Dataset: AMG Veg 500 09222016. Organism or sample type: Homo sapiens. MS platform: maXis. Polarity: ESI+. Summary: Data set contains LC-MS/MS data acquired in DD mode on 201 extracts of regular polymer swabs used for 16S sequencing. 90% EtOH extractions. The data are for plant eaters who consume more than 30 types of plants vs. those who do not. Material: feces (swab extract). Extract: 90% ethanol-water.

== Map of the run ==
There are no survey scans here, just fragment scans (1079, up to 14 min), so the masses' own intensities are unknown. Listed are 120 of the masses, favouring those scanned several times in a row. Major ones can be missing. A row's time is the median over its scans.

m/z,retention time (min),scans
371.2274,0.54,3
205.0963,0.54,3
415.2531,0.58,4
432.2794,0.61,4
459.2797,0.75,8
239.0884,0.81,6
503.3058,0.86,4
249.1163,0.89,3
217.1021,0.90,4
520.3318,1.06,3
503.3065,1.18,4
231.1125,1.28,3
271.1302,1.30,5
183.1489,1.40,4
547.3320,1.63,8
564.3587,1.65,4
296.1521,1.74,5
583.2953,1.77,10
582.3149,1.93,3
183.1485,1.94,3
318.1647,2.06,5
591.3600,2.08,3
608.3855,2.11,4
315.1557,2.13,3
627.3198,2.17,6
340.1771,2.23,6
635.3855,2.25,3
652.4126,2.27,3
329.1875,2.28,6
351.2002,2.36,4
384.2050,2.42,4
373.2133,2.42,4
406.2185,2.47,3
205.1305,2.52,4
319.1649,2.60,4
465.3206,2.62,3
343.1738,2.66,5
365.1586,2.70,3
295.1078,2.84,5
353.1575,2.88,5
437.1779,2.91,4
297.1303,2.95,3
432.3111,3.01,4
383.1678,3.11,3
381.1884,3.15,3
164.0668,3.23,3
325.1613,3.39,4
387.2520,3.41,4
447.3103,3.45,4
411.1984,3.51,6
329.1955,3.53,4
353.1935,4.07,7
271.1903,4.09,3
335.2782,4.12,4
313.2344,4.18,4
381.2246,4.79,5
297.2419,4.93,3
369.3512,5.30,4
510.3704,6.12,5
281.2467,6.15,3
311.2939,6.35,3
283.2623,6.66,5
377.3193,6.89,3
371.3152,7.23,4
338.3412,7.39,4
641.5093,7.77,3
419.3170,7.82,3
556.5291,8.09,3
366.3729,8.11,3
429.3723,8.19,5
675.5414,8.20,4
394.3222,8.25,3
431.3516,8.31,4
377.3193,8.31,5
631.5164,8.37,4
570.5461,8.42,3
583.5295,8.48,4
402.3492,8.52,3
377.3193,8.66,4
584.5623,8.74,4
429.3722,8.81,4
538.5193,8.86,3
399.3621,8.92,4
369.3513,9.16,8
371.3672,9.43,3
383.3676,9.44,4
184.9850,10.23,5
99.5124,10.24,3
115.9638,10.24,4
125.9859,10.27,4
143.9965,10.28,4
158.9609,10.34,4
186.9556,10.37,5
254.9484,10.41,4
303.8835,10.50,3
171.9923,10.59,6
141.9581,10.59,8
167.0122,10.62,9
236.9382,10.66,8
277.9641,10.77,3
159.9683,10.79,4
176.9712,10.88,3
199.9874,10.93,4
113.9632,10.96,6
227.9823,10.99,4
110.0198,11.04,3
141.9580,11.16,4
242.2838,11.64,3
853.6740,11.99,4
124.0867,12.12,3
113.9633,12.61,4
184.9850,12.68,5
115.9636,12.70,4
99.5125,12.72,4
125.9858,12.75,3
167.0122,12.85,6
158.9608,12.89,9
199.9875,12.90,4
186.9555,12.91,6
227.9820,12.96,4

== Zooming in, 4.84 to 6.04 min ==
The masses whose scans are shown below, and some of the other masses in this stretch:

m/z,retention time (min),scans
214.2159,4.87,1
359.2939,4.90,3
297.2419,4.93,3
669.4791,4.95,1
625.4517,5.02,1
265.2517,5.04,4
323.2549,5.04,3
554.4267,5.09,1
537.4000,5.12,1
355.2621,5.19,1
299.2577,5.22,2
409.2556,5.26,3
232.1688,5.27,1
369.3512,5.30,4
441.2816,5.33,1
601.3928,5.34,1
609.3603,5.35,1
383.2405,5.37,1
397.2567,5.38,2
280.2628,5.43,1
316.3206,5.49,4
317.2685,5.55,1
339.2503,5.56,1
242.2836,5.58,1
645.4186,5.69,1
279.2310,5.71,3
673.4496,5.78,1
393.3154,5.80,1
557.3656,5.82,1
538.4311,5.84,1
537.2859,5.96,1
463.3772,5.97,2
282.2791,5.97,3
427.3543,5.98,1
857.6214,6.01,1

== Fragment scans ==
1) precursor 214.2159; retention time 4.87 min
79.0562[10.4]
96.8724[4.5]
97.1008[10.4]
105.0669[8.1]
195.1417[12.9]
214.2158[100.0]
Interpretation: Best ion formula, uncertain: C13H28NO+.

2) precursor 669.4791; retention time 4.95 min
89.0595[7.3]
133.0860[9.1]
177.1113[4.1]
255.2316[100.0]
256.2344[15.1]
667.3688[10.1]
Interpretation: Low-mass fragments fit 133.0860 C6H13O3+, 89.0595 C4H9O2+. Tentative formulas, best first: C33H70N2O9P+ 0.46; C38H66N2NaO6+ 0.12. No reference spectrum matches.

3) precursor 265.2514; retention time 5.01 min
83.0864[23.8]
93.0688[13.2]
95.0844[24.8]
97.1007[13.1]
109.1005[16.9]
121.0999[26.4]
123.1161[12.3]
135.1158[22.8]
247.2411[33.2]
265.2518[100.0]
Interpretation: The ion is C18H33O+. This scan alone may not settle the call.
Fragment ions: 265.2518: C18H33O+ (precursor); 247.2411: C18H31+ loss of H2O; 135.1158: C10H15+; 123.1161: C9H15+; 121.0999: C9H13+; 109.1005: C8H13+; 97.1007: C7H13+; 95.0844: C7H11+; 93.0688: C7H9+

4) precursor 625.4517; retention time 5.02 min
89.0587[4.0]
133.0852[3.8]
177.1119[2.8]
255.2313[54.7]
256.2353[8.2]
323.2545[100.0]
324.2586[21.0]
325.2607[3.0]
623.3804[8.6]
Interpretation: C32H65O11+; most likely C32H64O11 as [M+H]+. No structure assigned. Some main peaks are unassigned, so the spectrum may be mixed.

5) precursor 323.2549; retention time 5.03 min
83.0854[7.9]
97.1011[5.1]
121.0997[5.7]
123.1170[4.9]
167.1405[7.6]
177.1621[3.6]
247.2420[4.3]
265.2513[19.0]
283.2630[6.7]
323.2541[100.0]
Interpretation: Best ion formula, uncertain: C18H36NaO3+.
Fragment ions: 323.2541: C18H36NaO3+ (precursor); 283.2630: C18H35O2+ loss of HNaO; 265.2513: C18H33O+; 247.2420: C18H31+; 167.1405: C9H20NaO+; 123.1170: C9H15+; 97.1011: C7H13+; 83.0854: C6H11+

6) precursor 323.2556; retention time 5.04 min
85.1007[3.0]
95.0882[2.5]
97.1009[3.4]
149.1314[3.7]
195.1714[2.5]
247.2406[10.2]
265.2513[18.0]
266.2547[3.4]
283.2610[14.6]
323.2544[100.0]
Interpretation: Best ion formula, uncertain: C18H36NaO3+.
Fragment ions: 323.2544: C18H36NaO3+ (precursor); 265.2513: C18H33O+; 247.2406: C18H31+; 195.1714: C11H24NaO+; 149.1314: C11H17+; 97.1009: C7H13+; 85.1007: C6H13+

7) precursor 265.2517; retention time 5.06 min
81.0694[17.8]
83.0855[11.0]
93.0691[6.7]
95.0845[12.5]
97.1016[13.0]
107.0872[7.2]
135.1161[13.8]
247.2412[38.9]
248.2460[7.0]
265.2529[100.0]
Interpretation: The ion is C18H33O+.
Fragment ions: 265.2529: C18H33O+ (precursor); 247.2412: C18H31+ loss of H2O; 135.1161: C10H15+; 97.1016: C7H13+; 95.0845: C7H11+; 93.0691: C7H9+; 83.0855: C6H11+; 81.0694: C6H9+

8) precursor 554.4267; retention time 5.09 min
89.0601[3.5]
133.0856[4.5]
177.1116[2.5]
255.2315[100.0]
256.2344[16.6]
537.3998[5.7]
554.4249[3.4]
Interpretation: [M+NH4]+ of C28H56O9; probably CCCCCCCCCCCCCC(=O)OCCOCCOCCOCCOCCOCCOCCO or a near isomer. Class: Fatty Acyls.
Fragment ions: 554.4249: C28H60NO9+ (precursor); 537.3998: C28H57O9+ loss of NH3; 255.2315: C16H31O2+; 133.0856: C6H13O3+

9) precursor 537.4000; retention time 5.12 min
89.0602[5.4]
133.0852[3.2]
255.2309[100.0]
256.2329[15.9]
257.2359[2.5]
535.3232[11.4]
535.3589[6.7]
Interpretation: Comes out with scan 8, and together they fit one molecule, C28H56O9, as [M+NH4]+ there and [M+H]+ here. [M+H]+ of C28H56O9; a weak lead is CCCCCCCCCCCCCC(=O)OCCOCCOCCOCCOCCOCCOCCO or something close to it. Class: Fatty Acyls.
Fragment ions: 255.2309: C16H31O2+; 89.0602: C4H9O2+

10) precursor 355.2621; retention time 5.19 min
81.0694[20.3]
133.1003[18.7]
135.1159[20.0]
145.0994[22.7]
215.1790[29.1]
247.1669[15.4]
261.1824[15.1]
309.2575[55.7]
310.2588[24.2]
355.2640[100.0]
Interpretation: The ion is C24H35O2+.

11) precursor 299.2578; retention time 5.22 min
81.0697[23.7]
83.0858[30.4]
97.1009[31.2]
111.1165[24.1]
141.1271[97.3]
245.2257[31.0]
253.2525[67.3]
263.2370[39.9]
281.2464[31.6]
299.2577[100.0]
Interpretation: The ion is C18H35O3+. Class: Fatty Acyls.
Fragment ions: 299.2577: C18H35O3+ (precursor); 281.2464: C18H33O2+ loss of H2O; 263.2370: C18H31O+ loss of 2 H2O; 253.2525: C17H33O+ loss of CH2O2; 245.2257: C18H29+ loss of 3 H2O; 141.1271: C9H17O+; 111.1165: C8H15+; 97.1009: C7H13+; 83.0858: C6H11+; 81.0697: C6H9+

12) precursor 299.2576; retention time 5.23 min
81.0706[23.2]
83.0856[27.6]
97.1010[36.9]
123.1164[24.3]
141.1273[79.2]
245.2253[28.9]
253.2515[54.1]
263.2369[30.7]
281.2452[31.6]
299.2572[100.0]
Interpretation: The ion is C18H35O3+. Class: Fatty Acyls.
Fragment ions: 299.2572: C18H35O3+ (precursor); 263.2369: C18H31O+ loss of 2 H2O; 253.2515: C17H33O+ loss of CH2O2; 245.2253: C18H29+ loss of 3 H2O; 141.1273: C9H17O+; 123.1164: C9H15+; 97.1010: C7H13+; 83.0856: C6H11+; 81.0706: C6H9+

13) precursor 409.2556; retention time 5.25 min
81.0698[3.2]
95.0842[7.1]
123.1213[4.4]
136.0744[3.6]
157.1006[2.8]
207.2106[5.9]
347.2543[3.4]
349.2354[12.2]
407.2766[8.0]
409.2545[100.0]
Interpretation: Mass differences fit C2H4O2 to 349.2354. Low-mass fragments fit 157.1006 C12H13+, 81.0698 C6H9+. No confident formula. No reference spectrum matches.

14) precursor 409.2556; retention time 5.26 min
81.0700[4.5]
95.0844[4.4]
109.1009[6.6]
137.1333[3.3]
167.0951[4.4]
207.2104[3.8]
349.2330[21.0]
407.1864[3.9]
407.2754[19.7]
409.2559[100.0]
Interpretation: Best ion formula, uncertain: C21H38NaO6+.
Fragment ions: 409.2559: C21H38NaO6+ (precursor); 349.2330: C19H34NaO4+ loss of C2H4O2; 207.2104: C15H27+; 109.1009: C8H13+; 95.0844: C7H11+; 81.0700: C6H9+

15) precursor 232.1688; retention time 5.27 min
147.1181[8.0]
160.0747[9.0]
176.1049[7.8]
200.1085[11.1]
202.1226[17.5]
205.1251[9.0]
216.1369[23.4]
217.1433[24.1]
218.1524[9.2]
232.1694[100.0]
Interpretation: Best ion formula, uncertain: C15H22NO+.

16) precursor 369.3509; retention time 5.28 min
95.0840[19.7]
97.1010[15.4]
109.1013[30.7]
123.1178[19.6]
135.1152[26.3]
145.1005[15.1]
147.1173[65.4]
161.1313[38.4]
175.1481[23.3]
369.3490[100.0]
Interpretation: The ion is C27H45+. Class: Steroids and steroid derivatives.
Fragment ions: 175.1481: C13H19+; 161.1313: C12H17+; 147.1173: C11H15+; 145.1005: C11H13+; 109.1013: C8H13+; 97.1010: C7H13+

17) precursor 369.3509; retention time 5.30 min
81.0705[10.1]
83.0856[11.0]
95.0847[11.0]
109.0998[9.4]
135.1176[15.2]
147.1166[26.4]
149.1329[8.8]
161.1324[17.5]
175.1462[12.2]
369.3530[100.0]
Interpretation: Low-mass fragments fit 161.1324 C12H17+, 147.1166 C11H15+, 95.0847 C7H11+, 83.0856 C6H11+. No confident formula. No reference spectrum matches.

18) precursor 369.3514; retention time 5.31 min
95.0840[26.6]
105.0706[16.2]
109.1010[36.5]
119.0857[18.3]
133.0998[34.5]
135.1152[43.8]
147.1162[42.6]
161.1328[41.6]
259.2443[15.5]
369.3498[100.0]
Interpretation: The ion is C27H45+.

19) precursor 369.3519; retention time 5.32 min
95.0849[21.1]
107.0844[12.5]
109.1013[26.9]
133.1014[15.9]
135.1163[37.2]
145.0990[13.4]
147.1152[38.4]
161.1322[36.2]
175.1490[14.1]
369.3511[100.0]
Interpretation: Best ion formula, uncertain: C27H45+.

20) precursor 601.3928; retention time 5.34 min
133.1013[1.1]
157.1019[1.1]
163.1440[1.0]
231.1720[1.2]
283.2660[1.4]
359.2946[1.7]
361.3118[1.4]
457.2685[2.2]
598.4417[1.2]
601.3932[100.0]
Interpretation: Best ion formula, uncertain: C36H57O5S+. This scan alone may not settle the call.

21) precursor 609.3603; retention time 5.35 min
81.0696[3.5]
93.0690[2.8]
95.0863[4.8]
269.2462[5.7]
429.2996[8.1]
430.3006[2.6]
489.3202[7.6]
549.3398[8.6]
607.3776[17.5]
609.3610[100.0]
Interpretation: Mass differences fit C2H4O2 to 549.3398. Low-mass fragments fit 93.0690 C7H9+, 81.0696 C6H9+. No confident formula. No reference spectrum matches.

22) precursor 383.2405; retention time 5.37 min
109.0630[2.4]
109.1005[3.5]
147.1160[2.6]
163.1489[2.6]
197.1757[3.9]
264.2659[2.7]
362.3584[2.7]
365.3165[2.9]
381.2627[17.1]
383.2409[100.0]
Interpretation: Low-mass fragments fit 147.1160 C11H15+, 109.1005 C8H13+. No confident formula. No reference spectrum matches.

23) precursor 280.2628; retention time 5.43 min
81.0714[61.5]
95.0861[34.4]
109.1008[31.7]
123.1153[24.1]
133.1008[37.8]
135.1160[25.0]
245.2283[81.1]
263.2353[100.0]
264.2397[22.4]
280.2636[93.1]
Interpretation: Tentatively the lipid FA 18:2 amide (C18H33NO, [M+H]+).

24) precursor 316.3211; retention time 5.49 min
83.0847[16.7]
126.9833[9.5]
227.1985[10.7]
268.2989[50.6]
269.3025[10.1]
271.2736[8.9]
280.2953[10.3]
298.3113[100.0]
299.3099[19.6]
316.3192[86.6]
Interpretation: Best ion formula, uncertain: C19H42NO2+. This scan alone may not settle the call.

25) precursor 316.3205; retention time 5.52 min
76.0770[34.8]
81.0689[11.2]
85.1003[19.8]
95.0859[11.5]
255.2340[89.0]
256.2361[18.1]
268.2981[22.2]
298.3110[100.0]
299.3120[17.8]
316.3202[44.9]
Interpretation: Best ion formula, uncertain: C19H42NO2+.

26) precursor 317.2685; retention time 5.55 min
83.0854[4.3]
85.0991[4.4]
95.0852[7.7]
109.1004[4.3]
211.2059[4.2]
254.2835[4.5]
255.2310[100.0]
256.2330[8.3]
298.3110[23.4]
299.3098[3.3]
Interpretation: [M+H]+ of C18H36O4; probably 2-(2-hydroxyethoxy)ethyl tetradecanoate, CCCCCCCCCCCCCC(=O)OCCOCCO or a near isomer. Class: Fatty Acyls.
Fragment ions: 255.2310: C16H31O2+ loss of C2H6O2; 211.2059: C14H27O+; 109.1004: C8H13+; 95.0852: C7H11+; 83.0854: C6H11+

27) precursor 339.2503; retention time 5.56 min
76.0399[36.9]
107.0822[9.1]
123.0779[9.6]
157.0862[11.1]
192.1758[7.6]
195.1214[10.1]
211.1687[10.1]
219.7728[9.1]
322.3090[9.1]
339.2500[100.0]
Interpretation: Comes out with scan 26, and together they fit one molecule, C18H36O4, as [M+H]+ there and [M+Na]+ here. The ion is then C18H36NaO4+.

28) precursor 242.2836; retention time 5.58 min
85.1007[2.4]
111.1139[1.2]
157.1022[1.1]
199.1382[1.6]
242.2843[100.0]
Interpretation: The ion is C16H36N+.

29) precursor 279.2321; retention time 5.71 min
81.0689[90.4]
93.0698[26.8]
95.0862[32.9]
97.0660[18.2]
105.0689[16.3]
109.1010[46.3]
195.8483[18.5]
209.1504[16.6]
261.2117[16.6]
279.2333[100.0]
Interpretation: Low-mass fragments fit 109.1010 C8H13+, 105.0689 C8H9+, 93.0698 C7H9+. No confident formula. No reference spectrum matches.

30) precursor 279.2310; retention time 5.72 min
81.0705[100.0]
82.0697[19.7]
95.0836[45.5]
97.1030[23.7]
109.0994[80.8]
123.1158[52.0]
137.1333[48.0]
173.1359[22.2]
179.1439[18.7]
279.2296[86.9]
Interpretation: The ion is C18H31O2+.

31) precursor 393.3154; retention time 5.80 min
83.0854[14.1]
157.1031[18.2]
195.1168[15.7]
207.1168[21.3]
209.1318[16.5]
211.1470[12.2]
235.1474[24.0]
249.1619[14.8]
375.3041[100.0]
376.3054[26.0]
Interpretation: Mass differences fit H2O to 375.3041. Tentative formulas, best first: C28H41O+ 0.87. Under C28H41O+: assigned ions: 375.3041 C28H39+, 235.1474 C18H19+, 211.1470 C16H19+, 209.1318 C16H17+, 207.1168 C16H15+, 195.1168 C15H15+, 83.0854 C6H11+. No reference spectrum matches.

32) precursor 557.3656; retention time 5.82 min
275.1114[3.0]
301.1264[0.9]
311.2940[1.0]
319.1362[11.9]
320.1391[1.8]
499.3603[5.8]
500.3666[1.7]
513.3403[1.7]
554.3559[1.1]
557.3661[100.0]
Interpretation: [M+Na]+ of C28H54O9; probably CCCCCCCCCCCCCCCC(=O)OCCOCCOCCOCCOCCOCC(=O)O or a near isomer. Class: Carboxylic acids and derivatives.
Fragment ions: 557.3661: C28H54NaO9+ (precursor); 319.1362: C12H24NaO8+; 311.2940: C20H39O2+; 301.1264: C14H21O7+; 275.1114: C12H19O7+

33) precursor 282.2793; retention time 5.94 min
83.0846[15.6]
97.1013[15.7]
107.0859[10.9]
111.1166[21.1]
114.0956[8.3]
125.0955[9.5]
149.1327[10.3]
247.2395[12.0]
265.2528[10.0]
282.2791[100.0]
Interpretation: C18H36NO+; most likely C18H35NO as [M+H]+. No structure assigned.

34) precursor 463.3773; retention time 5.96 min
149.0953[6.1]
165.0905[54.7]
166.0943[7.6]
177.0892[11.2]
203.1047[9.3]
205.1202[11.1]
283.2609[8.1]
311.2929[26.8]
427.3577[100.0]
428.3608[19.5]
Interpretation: C29H51O4+; most likely C29H50O4 as [M+H]+. No structure assigned.

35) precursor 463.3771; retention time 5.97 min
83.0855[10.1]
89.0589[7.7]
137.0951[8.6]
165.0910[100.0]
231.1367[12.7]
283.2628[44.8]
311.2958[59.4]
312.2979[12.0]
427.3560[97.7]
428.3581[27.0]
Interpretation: C29H51O4+; most likely C29H50O4 as [M+H]+. No structure assigned. Class: Prenol lipids.
Chance of each structure for C29H50O4 [M+H]+: Cc1c(C)c2c(c(C)c1O)CCC(C)(CCCC(C)CCCC(C)(O)CCCC(C)(C)O)O2: 0.11; Cc1c(C)c2c(c(C)c1O)CC(OO)C(C)(CCCC(C)CCCC(C)CCCC(C)C)O2: 0.03; other: 0.86
Fragment ions: 427.3560: C29H47O2+ loss of 2 H2O; 283.2628: C18H35O2+; 231.1367: C15H19O2+; 165.0910: C10H13O2+; 137.0951: C9H13O+; 83.0855: C6H11+

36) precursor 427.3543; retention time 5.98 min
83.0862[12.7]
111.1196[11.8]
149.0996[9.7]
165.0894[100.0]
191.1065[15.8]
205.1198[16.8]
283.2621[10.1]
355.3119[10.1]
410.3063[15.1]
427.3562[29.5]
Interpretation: Appears at about the same time as scan 34, and the two masses fit one molecule, C29H50O4, as [M+H]+ there and [M+H-2H2O]+ here. The ion is then C29H47O2+.

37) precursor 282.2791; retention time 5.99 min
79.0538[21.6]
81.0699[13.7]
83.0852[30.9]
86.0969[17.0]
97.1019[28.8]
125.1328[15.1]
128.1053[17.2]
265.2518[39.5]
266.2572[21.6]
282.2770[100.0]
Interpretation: The ion is C18H36NO+.

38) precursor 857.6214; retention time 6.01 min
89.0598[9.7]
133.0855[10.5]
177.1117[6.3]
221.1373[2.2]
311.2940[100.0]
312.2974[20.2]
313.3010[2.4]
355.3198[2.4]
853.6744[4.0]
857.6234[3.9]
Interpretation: C44H89O15+; most likely C44H88O15 as [M+H]+. No structure assigned.
Chance of each structure for C44H88O15 [M+H]+: CCCCCCCCCCCCCCCCCC(=O)OCCOCCOCCOCCOCCOCCOCCOCCOCCOCCOCCOCCOCCO (in silico): 0.18; other: 0.82
Fragment ions: 857.6234: C44H89O15+ (precursor); 311.2940: C20H39O2+; 177.1117: C8H17O4+; 133.0855: C6H13O3+; 89.0598: C4H9O2+

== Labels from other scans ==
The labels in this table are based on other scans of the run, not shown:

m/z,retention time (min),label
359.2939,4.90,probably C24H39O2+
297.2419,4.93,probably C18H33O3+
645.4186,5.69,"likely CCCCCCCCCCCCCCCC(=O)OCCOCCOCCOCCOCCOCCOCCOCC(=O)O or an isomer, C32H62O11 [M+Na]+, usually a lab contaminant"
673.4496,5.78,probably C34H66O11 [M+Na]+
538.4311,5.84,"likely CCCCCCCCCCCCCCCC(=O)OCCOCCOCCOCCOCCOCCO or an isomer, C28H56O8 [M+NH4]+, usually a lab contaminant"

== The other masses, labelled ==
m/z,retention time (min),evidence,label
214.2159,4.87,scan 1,tentatively C13H28NO+
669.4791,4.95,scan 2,unlabelled
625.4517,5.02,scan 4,probably C32H64O11 [M+H]+ (the spectrum may be mixed)
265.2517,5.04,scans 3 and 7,probably C18H33O+
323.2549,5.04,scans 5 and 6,tentatively C18H36NaO3+
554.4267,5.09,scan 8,"likely CCCCCCCCCCCCCC(=O)OCCOCCOCCOCCOCCOCCOCCO or an isomer, C28H56O9 [M+NH4]+, usually a lab contaminant"
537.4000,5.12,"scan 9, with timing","probably [M+H]+ of the molecule that gives 554.4267 (likely CCCCCCCCCCCCCC(=O)OCCOCCOCCOCCOCCOCCOCCO or an isomer), usually a lab contaminant"
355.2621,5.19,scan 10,probably C24H35O2+
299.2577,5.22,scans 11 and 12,C18H35O3+
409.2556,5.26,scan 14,tentatively C21H38NaO6+
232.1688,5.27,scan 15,tentatively C15H22NO+
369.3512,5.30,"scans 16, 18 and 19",C27H45+
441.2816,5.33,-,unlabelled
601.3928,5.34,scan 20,tentatively C36H57O5S+
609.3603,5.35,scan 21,unlabelled
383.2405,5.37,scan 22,unlabelled
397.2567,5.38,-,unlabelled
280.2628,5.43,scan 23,"tentatively FA 18:2 amide, C18H33NO [M+H]+"
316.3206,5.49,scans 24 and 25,tentatively C19H42NO2+
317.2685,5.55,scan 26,"likely 2-(2-hydroxyethoxy)ethyl tetradecanoate or an isomer, C18H36O4 [M+H]+, usually a lab contaminant"
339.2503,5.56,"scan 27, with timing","probably [M+Na]+ of the molecule that gives 317.2685 (likely 2-(2-hydroxyethoxy)ethyl tetradecanoate or an isomer), usually a lab contaminant"
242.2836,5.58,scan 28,probably C16H36N+
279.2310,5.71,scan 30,probably C18H31O2+
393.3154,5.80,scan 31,unlabelled
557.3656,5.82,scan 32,"likely CCCCCCCCCCCCCCCC(=O)OCCOCCOCCOCCOCCOCC(=O)O or an isomer, C28H54O9 [M+Na]+, usually a lab contaminant"
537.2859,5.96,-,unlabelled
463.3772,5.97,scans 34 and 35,probably C29H50O4 [M+H]+
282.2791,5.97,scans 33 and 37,probably C18H35NO [M+H]+
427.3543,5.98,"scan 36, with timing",probably [M+H-2H2O]+ of the molecule that gives 463.3772 (C29H50O4)
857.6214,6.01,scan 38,probably C44H88O15 [M+H]+

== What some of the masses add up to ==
- At 5.09 min, 2 masses probably come from one molecule, likely CCCCCCCCCCCCCC(=O)OCCOCCOCCOCCOCCOCCOCCO or an isomer (C28H56O9), usually a lab contaminant: 554.4267 [M+NH4]+ and 537.4000 [M+H]+.
- At 5.55 min, 2 masses probably come from one molecule, likely 2-(2-hydroxyethoxy)ethyl tetradecanoate or an isomer (C18H36O4), usually a lab contaminant: 317.2685 [M+H]+ and 339.2503 [M+Na]+.
- At 5.97 min, 2 masses probably come from one molecule, C29H50O4: 463.3772 [M+H]+ and 427.3543 [M+H-2H2O]+.